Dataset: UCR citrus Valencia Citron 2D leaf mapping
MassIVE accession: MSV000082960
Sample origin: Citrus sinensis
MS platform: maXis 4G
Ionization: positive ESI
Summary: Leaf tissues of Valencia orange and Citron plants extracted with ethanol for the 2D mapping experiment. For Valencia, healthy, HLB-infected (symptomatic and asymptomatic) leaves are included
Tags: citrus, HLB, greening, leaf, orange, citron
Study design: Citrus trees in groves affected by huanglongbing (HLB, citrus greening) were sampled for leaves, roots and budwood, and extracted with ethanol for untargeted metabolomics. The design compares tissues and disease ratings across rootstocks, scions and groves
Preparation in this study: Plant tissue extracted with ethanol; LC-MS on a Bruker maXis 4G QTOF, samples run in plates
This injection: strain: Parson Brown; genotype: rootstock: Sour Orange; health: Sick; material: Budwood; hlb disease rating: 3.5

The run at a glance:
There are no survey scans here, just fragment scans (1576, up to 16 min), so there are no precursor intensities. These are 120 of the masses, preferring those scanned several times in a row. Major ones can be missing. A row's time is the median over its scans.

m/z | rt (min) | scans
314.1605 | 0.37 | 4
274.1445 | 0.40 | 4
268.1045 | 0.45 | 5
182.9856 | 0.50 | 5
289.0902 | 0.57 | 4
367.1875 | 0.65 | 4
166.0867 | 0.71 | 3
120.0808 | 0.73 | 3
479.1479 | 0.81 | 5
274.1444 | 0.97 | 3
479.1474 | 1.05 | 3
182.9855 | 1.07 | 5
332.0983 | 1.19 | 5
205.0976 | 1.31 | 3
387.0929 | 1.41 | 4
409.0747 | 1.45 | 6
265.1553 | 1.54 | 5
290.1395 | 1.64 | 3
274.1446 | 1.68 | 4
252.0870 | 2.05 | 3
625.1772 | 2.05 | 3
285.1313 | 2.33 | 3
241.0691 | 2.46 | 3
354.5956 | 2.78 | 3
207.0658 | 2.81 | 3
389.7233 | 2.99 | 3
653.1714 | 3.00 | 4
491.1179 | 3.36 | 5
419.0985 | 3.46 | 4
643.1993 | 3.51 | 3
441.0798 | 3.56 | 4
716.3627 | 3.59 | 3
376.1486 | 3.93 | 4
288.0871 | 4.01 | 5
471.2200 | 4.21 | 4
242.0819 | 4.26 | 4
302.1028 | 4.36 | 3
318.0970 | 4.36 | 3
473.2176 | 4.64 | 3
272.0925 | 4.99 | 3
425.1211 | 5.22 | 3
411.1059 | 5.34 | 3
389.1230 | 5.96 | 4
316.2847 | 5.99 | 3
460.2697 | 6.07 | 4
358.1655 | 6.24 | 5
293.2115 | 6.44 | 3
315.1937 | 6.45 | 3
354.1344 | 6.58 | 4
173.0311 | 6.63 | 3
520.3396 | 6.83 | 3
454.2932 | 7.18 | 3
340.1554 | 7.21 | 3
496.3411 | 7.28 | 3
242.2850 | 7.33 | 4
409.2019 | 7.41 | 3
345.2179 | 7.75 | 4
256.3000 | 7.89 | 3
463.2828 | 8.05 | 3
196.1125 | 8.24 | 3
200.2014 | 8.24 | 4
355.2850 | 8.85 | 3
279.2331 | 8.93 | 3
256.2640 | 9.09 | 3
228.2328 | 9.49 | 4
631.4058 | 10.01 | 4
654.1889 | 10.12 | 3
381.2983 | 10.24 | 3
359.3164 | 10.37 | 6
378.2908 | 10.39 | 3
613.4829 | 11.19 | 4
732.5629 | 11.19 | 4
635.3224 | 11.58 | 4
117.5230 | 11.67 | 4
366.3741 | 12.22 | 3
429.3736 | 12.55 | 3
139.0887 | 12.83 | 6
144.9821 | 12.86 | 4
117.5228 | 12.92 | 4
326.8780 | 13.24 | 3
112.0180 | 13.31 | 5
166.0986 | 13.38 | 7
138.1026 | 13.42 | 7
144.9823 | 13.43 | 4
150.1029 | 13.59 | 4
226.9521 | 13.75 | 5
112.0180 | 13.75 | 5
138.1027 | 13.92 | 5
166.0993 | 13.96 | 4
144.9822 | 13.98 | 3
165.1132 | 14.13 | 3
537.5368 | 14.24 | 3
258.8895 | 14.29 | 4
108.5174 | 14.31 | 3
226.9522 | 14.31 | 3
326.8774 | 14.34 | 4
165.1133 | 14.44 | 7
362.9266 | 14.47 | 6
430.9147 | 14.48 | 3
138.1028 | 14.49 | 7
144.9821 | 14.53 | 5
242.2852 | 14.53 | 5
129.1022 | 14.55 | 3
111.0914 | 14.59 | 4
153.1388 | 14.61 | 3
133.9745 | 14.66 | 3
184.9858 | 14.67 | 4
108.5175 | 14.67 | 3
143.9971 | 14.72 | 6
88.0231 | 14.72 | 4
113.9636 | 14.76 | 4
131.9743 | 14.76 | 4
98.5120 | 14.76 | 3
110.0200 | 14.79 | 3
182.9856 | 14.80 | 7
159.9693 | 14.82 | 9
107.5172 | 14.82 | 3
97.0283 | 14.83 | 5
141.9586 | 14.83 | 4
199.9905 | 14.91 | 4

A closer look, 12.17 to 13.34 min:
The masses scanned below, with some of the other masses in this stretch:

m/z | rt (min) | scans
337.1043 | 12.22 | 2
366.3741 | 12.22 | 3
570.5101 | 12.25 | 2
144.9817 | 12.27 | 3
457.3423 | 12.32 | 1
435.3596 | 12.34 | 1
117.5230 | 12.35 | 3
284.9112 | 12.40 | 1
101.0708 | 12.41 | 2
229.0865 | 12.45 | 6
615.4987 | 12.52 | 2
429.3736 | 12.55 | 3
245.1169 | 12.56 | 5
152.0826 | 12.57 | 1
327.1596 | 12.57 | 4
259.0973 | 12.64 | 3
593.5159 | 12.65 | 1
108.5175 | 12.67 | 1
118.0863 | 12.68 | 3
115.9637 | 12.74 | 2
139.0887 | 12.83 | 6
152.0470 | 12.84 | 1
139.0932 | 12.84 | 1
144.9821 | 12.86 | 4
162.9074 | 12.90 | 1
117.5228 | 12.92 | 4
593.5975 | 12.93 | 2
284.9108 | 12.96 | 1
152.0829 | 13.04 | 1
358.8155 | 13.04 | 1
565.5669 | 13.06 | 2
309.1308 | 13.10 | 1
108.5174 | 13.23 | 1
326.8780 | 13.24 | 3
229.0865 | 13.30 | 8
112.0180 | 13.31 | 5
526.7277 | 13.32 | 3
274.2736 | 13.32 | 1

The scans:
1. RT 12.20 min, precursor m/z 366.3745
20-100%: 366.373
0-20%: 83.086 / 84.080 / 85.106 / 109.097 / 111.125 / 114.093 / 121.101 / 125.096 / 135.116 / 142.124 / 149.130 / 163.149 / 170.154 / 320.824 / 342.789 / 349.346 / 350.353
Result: Neutral losses: NH3 to 349.346. Probably FA 24:1 amide, C24H47NO, as [M+H]+.

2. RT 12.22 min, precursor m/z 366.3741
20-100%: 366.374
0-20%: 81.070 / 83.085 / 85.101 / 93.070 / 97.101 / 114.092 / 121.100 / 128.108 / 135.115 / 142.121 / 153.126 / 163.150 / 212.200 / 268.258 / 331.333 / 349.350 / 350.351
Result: Tentative composition C24H48NO+. (p = 0.88)

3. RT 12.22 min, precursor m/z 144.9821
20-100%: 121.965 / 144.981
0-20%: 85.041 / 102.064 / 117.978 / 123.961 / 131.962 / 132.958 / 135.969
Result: Tentative composition C5H2N2NaS+. This scan alone may not settle the call. Some main peaks are unassigned, so the spectrum may be mixed.

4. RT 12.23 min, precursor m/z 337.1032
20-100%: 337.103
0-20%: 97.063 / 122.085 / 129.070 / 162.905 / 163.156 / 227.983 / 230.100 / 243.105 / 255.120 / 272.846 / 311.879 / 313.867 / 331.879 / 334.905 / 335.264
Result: Tentative composition C18H18NaO5+. This scan alone may not settle the call.

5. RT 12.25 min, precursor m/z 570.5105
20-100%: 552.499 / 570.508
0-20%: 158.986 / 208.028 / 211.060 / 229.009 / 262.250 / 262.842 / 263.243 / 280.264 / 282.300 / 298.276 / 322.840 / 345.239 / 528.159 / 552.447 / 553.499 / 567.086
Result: Neutral losses: H2O to 552.499. Tentative composition C34H68NO5+.

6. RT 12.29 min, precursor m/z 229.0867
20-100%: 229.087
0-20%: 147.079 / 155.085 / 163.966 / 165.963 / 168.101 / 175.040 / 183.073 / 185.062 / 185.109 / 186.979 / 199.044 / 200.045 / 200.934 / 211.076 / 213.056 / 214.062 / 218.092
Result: Neutral losses: H2O to 211.076. Composition C14H13O3+; not identified further.

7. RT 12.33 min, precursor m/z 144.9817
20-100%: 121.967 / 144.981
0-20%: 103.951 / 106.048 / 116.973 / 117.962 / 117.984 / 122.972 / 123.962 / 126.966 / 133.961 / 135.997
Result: Tentative composition C2H7ClO3P+. This scan alone may not settle the call. Some main peaks are unassigned, so the spectrum may be mixed.

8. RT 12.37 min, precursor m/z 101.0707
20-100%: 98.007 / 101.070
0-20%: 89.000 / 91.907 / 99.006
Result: Tentative composition C4H9N2O+. This scan alone may not settle the call.

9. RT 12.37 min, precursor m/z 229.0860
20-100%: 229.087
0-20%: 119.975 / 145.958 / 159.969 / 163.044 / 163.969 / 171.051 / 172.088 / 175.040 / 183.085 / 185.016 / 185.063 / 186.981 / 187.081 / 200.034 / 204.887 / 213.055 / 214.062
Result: Composition C14H13O3+; not identified further.

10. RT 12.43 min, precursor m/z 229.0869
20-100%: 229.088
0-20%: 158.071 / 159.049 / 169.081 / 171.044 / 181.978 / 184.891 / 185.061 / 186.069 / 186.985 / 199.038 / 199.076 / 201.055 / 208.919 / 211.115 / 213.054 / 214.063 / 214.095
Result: Neutral losses: C2H4 to 201.055, CH2O to 199.076. Tentative composition C14H13O3+.

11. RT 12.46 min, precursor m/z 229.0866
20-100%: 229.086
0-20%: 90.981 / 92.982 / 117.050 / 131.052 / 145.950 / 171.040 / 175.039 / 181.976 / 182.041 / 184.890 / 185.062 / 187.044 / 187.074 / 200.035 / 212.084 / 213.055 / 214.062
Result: Composition C14H13O3+; not identified further.

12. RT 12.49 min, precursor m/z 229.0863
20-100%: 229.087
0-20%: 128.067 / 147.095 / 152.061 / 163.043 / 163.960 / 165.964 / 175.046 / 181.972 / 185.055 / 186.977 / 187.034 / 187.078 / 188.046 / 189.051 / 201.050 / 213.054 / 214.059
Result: Composition C14H13O3+; not identified further. This scan alone may not settle the call.

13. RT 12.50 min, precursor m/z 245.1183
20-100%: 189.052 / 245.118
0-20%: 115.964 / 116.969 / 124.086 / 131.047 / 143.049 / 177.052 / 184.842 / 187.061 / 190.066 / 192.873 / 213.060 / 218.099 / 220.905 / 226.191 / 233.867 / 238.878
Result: Tentative composition C15H17O3+. This scan alone may not settle the call.

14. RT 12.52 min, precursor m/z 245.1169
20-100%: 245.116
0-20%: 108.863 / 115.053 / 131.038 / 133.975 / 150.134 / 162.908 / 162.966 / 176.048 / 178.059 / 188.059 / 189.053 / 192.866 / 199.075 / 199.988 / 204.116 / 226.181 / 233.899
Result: Neutral losses: C2H6O to 199.075, C4H8 to 189.053. Tentative composition C15H17O3+.

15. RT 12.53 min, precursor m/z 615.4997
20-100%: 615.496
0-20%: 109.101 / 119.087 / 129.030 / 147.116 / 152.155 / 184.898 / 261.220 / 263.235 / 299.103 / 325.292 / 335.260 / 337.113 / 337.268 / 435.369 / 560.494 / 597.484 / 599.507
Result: Tentative composition C39H67O5+.

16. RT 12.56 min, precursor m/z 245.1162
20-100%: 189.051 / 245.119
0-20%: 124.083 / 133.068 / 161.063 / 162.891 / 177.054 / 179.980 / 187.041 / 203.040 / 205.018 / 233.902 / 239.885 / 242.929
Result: Neutral losses: C5H8 to 177.054. Tentative composition C15H17O3+. This scan alone may not settle the call.

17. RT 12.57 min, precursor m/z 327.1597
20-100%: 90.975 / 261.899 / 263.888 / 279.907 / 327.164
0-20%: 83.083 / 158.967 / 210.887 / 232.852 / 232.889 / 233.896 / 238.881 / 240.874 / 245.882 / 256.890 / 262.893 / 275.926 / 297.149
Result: Neutral losses: CH2O to 297.149. No confident formula. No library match.

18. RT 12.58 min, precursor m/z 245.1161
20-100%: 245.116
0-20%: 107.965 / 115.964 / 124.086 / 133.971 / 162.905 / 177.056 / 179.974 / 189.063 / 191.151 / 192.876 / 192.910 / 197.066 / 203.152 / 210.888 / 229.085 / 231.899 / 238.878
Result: Tentative composition C15H17O3+. This scan alone may not settle the call.

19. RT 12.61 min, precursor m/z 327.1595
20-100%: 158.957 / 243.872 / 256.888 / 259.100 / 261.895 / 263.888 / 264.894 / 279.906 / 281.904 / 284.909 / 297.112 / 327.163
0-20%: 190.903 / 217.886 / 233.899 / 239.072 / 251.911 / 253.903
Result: Tentative composition C20H23O4+. This scan alone may not settle the call. Some main peaks are unassigned, so the spectrum may be mixed.

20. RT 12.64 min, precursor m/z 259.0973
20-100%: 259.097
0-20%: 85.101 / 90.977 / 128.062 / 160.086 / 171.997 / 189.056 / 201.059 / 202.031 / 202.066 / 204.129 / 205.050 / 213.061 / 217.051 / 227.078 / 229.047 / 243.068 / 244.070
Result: Neutral losses: C3H6 to 217.051. Composition C15H15O4+; not identified further.

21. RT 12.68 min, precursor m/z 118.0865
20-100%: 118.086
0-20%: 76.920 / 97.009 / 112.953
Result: Tentative composition C5H12NO2+.

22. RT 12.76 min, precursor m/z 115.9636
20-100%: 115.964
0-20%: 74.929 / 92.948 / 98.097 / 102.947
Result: Likely inorganic or metal-containing ion. (p = 0.80)

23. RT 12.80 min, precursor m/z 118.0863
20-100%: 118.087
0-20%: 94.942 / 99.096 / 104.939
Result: Tentative composition C5H12NO2+.

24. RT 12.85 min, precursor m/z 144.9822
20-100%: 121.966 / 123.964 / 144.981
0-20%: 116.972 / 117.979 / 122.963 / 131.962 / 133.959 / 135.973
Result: Likely inorganic or metal-containing ion. (p = 0.80)

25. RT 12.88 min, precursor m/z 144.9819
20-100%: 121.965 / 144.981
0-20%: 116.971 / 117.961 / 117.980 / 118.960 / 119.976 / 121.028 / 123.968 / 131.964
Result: Likely inorganic or metal-containing ion. (p = 0.80)

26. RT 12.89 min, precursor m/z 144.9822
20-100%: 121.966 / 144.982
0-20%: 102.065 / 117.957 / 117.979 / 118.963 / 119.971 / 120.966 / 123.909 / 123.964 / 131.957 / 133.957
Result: Likely inorganic or metal-containing ion. (p = 0.80)

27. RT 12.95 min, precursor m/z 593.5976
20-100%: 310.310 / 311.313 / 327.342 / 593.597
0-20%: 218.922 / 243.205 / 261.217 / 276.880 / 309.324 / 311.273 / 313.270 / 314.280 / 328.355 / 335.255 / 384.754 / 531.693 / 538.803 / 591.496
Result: Tentatively CCCCCCCCCCCCCCCCCC(=O)NCCNC(=O)CCCCCCCCCCCCCCCCC or a related isomer (C38H76N2O2, [M+H]+). This scan alone may not settle the call. (p = 0.61)

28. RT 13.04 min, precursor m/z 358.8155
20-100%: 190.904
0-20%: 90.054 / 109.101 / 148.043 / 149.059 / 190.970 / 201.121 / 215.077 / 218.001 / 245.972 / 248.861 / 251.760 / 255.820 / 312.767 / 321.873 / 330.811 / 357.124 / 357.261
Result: Small ions: 109.101 C8H13+, 90.054 C3H8NO2+. No confident formula. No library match.

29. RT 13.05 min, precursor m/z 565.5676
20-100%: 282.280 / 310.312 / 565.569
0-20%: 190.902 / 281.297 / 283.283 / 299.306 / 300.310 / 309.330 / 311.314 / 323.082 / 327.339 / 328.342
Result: Likely N-[2-(hexadecanoylamino)ethyl]octadecanamide, CCCCCCCCCCCCCCCCCC(=O)NCCNC(=O)CCCCCCCCCCCCCCC or a close isomer (C36H72N2O2, [M+H]+). (p = 0.73) Likely class: Fatty Acyls.

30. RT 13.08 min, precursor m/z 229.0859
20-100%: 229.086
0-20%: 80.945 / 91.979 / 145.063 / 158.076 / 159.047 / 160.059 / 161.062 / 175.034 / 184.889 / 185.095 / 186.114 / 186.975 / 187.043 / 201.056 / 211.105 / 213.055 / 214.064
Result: Neutral losses: C2H4 to 201.056, CO2 to 185.095. C14H13O3+; most likely C14H12O3 as [M+H]+. No structure assigned.

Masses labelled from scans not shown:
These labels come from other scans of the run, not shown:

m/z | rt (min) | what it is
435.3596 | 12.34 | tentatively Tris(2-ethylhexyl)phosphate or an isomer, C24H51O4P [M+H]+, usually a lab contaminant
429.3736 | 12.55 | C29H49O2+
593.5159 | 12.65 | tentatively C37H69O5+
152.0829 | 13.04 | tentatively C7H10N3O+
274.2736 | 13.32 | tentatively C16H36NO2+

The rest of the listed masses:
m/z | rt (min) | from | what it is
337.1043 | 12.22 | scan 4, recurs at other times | tentatively C18H18NaO5+ (perhaps background, or a peak's tail)
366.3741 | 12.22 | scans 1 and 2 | likely FA 24:1 amide, C24H47NO [M+H]+, usually a lab contaminant
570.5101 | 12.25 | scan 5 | tentatively C34H68NO5+
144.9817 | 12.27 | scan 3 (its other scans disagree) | tentatively C5H2N2NaS+ (the spectrum may be mixed)
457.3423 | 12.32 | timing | probably [M+Na]+ of the molecule that gives 435.3596 (tentatively Tris(2-ethylhexyl)phosphate or an isomer), usually a lab contaminant
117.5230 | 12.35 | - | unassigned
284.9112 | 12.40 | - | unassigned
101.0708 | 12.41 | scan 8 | tentatively C4H9N2O+
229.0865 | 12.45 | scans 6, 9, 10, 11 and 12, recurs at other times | probably C14H13O3+ (perhaps background, or a peak's tail)
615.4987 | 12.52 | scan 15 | tentatively C39H67O5+
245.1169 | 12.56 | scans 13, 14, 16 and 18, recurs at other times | tentatively C15H17O3+ (perhaps background, or a peak's tail)
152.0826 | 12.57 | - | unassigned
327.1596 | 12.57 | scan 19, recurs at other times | tentatively C20H23O4+ (the spectrum may be mixed) (perhaps background, or a peak's tail)
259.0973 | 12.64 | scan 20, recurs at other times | probably C15H15O4+ (perhaps background, or a peak's tail)
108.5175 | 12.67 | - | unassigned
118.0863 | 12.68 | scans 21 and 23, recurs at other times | tentatively C5H12NO2+ (perhaps background, or a peak's tail)
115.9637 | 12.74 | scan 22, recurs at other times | probably an inorganic or metal-containing ion (perhaps background, or a peak's tail)
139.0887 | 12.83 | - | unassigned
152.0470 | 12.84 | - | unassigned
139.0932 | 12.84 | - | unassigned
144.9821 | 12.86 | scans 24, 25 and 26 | probably an inorganic or metal-containing ion
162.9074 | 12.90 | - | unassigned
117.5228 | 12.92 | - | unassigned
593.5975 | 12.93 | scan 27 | tentatively CCCCCCCCCCCCCCCCCC(=O)NCCNC(=O)CCCCCCCCCCCCCCCCC or an isomer, C38H76N2O2 [M+H]+, usually a lab contaminant
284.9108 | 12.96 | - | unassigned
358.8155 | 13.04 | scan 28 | unassigned
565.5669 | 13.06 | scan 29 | likely N-[2-(hexadecanoylamino)ethyl]octadecanamide or an isomer, C36H72N2O2 [M+H]+, usually a lab contaminant
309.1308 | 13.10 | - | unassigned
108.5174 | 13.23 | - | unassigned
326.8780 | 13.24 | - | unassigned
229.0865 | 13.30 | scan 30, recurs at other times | probably C14H12O3 [M+H]+ (perhaps background, or a peak's tail)
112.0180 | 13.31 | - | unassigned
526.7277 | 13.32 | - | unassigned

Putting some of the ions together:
- At 12.34 min, 2 masses probably come from one molecule, tentatively Tris(2-ethylhexyl)phosphate or an isomer (C24H51O4P), usually a lab contaminant: 435.3596 [M+H]+ and 457.3423 [M+Na]+.